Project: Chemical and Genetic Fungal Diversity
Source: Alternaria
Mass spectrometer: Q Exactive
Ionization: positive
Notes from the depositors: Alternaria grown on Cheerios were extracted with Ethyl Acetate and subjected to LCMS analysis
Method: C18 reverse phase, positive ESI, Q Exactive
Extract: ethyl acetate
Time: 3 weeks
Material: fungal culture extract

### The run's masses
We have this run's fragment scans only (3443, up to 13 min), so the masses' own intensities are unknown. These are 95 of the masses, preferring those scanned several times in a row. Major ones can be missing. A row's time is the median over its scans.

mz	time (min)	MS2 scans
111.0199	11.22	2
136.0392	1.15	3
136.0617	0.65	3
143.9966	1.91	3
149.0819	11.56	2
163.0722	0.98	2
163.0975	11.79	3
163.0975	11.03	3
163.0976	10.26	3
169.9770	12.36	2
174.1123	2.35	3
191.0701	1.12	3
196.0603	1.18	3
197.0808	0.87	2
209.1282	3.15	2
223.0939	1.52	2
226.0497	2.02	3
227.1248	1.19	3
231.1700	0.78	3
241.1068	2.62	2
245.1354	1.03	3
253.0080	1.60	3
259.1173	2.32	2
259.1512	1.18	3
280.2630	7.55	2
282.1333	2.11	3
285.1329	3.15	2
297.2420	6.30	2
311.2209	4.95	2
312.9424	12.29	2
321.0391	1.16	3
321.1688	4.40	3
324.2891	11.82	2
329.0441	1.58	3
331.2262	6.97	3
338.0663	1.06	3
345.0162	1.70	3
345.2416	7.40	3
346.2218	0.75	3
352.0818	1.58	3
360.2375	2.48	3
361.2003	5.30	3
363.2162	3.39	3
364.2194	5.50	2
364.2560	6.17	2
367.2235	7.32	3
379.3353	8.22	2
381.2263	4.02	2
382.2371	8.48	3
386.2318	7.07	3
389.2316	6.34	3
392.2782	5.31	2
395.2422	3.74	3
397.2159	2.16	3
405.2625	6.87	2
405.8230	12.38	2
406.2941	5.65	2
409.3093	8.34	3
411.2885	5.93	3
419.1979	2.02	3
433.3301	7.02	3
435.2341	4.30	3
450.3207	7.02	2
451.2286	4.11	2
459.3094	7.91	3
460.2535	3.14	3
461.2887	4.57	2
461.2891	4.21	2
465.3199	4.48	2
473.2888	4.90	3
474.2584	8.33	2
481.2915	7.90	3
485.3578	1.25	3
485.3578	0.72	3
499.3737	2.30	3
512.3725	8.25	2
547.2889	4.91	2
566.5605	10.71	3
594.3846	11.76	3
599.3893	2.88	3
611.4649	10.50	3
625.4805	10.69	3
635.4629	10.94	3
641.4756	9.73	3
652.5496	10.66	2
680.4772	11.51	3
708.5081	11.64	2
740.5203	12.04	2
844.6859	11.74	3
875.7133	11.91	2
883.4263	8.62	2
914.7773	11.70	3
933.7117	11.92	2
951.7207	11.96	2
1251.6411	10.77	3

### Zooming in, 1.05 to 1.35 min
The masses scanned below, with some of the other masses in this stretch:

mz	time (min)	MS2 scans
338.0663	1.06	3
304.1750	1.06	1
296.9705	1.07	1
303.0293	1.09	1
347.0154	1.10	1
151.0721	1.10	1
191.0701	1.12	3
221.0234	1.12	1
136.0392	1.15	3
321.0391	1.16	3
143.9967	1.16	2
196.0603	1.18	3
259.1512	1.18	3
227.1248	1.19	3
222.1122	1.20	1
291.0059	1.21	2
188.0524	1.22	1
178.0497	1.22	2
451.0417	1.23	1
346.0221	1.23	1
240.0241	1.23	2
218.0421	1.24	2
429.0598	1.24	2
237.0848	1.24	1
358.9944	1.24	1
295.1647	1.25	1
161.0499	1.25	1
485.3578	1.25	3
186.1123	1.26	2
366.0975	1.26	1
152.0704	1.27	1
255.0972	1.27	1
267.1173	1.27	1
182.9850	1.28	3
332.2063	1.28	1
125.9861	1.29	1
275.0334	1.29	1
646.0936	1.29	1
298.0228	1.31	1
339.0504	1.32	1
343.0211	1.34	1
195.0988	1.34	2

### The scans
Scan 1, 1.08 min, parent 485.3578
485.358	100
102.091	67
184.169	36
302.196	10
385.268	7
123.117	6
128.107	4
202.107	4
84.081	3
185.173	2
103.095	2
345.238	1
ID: Likely formula C26H48N2O6 ([M+H]+, ion C26H49N2O6+). (p = 0.99). Likely class: Piperidines.
Annotated peaks: 84.081 C5H10N+; 102.091 C5H12NO+; 123.117 C9H15+; 128.107 C7H14NO+; 184.169 C11H22NO+; 202.107 C9H16NO4+; 302.196 C15H28NO5+; 385.268 C20H37N2O5+; 485.358 precursor
Possible structures for C26H48N2O6 [M+H]+ (probability): CC1(C)CC(OC(=O)CCC(=O)OC2CC(C)(C)N(CCO)C(C)(C)C2)CC(C)(C)N1CCO (49%); CCON1C(C)(C)CC(OC(=O)CCC(=O)OC2CC(C)(C)N(OCC)C(C)(C)C2)CC1(C)C (5%); something else (46%)

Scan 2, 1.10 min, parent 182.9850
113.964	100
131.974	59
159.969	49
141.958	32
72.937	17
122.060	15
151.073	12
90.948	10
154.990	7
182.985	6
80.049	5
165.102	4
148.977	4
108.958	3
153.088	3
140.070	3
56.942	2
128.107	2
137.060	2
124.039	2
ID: Likely inorganic or metal-containing ion. (p = 0.80)

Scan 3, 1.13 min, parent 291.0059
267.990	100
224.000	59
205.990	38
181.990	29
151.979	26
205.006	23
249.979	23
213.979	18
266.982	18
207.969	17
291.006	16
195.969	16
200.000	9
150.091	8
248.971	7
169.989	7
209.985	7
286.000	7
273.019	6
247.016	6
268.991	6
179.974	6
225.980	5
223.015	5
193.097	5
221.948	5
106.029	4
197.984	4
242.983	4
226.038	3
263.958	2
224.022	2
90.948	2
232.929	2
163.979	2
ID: Probably not a sample metabolite as such: iron adduct ion, FeC11H11N2O4+. (p = 0.90)

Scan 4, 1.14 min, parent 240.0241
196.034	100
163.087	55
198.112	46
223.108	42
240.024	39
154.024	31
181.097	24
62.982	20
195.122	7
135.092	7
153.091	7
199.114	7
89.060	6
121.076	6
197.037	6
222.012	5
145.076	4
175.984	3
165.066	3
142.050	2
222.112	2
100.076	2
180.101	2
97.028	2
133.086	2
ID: Mass differences fit CO2 to 196.034, C3H2O3 to 154.024.

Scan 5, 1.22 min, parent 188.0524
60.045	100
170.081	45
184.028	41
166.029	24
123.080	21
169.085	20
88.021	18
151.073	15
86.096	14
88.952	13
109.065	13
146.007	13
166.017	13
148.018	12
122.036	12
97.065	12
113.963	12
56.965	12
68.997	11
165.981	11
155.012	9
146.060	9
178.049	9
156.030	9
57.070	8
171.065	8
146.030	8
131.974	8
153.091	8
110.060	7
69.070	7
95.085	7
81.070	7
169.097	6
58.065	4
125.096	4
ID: By mass alone: 60.045 C2H6NO+.

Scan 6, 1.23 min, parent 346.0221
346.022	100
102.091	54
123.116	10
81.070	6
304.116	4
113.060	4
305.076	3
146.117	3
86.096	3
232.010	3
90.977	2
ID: By mass alone: 123.116 C9H15+, 113.060 C6H9O2+, 102.091 C5H12NO+, 86.096 C5H12N+, 81.070 C6H9+.

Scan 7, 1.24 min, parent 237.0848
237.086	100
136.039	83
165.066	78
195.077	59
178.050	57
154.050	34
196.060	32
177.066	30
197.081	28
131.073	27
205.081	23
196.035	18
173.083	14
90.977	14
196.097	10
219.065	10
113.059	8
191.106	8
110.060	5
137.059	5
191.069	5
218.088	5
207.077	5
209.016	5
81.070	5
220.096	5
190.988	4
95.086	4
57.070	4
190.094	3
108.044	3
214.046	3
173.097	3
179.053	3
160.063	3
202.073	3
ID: By mass alone: 154.050 C7H8NO3+, 113.059 C6H9O2+, 110.060 C6H8NO+, 81.070 C6H9+.

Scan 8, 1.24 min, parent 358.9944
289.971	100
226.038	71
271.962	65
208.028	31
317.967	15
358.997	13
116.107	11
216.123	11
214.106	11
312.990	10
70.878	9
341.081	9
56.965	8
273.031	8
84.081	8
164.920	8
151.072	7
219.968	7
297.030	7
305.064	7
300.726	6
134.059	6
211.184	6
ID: Ion formula probably C12H14Cl2KN2O4+. Another ion of the same compound would help confirm this.

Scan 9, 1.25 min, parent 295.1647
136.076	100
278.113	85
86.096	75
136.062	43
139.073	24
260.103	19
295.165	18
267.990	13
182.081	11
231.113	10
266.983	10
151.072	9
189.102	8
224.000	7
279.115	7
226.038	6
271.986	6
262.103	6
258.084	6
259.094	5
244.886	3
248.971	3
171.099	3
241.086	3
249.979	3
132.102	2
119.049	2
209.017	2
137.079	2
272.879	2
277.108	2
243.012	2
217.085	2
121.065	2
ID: [M+H]+ of C15H22N2O4; probably Ile-Tyr, CCC(C)C(N)C(=O)NC(Cc1ccc(O)cc1)C(=O)O or a near isomer. (p = 0.70). Likely class: Carboxylic acids and derivatives. A better scan would help confirm this.
Annotated peaks: 86.096 C5H12N+; 136.076 C8H10NO+; 182.081 C9H12NO3+; 189.102 C11H13N2O+; 231.113 C13H15N2O2+; 295.165 precursor

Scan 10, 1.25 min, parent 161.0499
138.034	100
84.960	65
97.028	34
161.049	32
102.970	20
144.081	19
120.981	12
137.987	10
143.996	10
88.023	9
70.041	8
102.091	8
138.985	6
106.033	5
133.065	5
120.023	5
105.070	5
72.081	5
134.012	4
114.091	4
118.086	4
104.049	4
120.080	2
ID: Unassigned.

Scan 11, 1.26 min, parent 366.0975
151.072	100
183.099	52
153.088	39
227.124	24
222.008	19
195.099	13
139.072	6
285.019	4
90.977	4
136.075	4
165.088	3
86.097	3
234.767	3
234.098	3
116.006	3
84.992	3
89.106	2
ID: Candidate ion formulas, none certain: C15H21NNaO6S+, score 0.11.

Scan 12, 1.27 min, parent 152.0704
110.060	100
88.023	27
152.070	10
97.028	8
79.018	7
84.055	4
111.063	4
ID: Tentatively Acetaminophen, CC(=O)Nc1ccc(O)cc1 (C8H9NO2, [M+H]+). (p = 0.53).
Annotated peaks: 79.018 C5H3O+ (loss of C3H7NO); 97.028 C5H5O2+ (loss of C3H5N); 110.060 C6H8NO+ (loss of C2H2O); 152.070 precursor
Possible structures for C8H9NO2 [M+H]+ (probability): Acetaminophen, CC(=O)Nc1ccc(O)cc1 (53%); 3-Acetamidophenol, CC(=O)Nc1cccc(O)c1 (13%); something else (34%)

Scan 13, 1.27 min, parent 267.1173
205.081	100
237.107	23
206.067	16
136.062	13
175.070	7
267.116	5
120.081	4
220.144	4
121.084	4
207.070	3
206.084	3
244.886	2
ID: Likely formula C8H16N6O3 ([M+Na]+, ion C8H16N6NaO3+). A better scan would help confirm this. (p = 0.73).
Annotated peaks: 136.062 C5H6N5+; 205.081 C6H10N6NaO+ (loss of C2H6O2); 237.107 C7H14N6NaO2+ (loss of CH2O); 267.116 precursor
Possible structures for C8H16N6O3 [M+Na]+ (probability): COCN(COC)c1nc(N)nc(NCO)n1 (34%); COCNc1nc(NCO)nc(NCOC)n1 (7%); COCNc1nc(N)nc(N(CO)COC)n1 (4%); something else (55%)

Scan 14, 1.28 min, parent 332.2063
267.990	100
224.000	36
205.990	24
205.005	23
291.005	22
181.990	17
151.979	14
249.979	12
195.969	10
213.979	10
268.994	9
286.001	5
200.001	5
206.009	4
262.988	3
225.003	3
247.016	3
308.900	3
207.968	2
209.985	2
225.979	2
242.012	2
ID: Ion formula probably C16H30NO6+. A better scan would help confirm this. Some main peaks are unassigned, so the spectrum may be mixed.

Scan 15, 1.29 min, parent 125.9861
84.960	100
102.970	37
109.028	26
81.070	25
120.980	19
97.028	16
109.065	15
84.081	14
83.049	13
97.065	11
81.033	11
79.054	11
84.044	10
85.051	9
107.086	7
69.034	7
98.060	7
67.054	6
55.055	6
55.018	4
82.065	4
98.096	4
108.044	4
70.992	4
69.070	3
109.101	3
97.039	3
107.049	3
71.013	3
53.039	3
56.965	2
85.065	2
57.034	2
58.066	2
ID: Unknown.

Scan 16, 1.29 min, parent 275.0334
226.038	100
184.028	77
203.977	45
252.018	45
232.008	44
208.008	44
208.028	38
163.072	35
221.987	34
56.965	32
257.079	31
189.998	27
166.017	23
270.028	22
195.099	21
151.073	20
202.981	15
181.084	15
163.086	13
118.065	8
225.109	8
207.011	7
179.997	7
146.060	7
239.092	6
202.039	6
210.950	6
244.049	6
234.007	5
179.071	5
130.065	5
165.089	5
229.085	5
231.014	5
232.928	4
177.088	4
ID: By mass alone: 130.065 C9H8N+, 118.065 C8H8N+.

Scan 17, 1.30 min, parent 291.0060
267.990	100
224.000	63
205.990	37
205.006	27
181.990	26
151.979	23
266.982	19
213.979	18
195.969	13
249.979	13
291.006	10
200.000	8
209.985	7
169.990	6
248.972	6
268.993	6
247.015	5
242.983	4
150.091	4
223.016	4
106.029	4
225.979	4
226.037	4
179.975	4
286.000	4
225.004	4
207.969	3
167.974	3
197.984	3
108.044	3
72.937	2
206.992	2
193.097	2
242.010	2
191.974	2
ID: Probably not a sample metabolite as such: iron adduct ion, FeC11H11N2O4+. (p = 0.90)

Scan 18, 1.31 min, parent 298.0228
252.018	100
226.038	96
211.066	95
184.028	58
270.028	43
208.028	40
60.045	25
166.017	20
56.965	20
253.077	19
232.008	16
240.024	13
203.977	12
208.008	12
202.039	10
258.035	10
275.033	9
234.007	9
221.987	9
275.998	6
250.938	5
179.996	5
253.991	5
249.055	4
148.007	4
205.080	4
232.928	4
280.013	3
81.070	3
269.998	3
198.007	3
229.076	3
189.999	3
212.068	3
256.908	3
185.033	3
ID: Mass differences fit CO to 270.028, CH2O2 to 252.018. By mass alone: 60.045 C2H6NO+.

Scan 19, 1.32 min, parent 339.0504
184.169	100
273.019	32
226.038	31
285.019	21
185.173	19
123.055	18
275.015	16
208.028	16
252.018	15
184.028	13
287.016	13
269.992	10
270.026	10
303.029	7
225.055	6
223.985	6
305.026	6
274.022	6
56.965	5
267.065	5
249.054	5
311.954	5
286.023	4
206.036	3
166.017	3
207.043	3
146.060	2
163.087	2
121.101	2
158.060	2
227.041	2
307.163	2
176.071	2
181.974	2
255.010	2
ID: Mass differences fit 3 H2O to 285.019. By mass alone: 123.055 C6H7N2O+.

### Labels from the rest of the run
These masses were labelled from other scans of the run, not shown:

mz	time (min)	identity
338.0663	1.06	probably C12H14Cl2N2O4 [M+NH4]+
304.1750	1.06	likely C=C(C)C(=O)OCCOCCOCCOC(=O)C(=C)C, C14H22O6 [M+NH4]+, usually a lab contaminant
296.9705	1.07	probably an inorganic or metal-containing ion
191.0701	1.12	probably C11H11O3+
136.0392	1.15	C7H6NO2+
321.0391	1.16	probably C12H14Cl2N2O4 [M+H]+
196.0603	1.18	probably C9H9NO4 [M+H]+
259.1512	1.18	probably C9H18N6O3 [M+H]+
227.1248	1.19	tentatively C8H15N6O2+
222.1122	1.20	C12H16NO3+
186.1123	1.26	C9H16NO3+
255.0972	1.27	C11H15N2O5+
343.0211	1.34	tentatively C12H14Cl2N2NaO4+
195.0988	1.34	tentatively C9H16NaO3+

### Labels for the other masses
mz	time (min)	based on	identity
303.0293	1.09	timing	probably [M+H-H2O]+ of the molecule that gives 321.0391 (C12H14Cl2N2O4)
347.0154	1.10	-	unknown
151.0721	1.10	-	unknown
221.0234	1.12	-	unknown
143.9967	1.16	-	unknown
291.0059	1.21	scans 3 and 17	probably an iron adduct ion
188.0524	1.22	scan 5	unknown
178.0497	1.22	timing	probably [M+H-H2O]+ of the molecule that gives 196.0603 (C9H9NO4)
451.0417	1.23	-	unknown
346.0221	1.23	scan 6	unknown
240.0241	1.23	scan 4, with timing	probably [M+2Na-H]+ of the molecule that gives 196.0603 (C9H9NO4)
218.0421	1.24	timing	probably [M+Na]+ of the molecule that gives 196.0603 (C9H9NO4)
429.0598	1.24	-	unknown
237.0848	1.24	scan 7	unknown
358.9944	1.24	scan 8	tentatively C12H14Cl2KN2O4+
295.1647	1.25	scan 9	likely Ile-Tyr or an isomer, C15H22N2O4 [M+H]+
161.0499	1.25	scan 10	unknown
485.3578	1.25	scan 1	probably C26H48N2O6 [M+H]+
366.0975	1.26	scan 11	unknown
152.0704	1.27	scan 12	tentatively Acetaminophen, C8H9NO2 [M+H]+
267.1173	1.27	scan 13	probably C8H16N6O3 [M+Na]+
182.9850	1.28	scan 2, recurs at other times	probably an inorganic or metal-containing ion (perhaps background, or a peak's tail)
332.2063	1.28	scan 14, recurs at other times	tentatively C16H30NO6+ (the spectrum may be mixed) (perhaps background, or a peak's tail)
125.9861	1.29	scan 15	unknown
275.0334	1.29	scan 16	unknown
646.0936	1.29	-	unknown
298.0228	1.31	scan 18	unknown
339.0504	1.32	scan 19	unknown

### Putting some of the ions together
- At 1.16 min, 2 masses probably come from one molecule, C12H14Cl2N2O4: 321.0391 [M+H]+ and 303.0293 [M+H-H2O]+.
- At 1.18 min, 4 masses probably come from one molecule, C9H9NO4: 196.0603 [M+H]+, 218.0421 [M+Na]+, 178.0497 [M+H-H2O]+ and 240.0241 [M+2Na-H]+.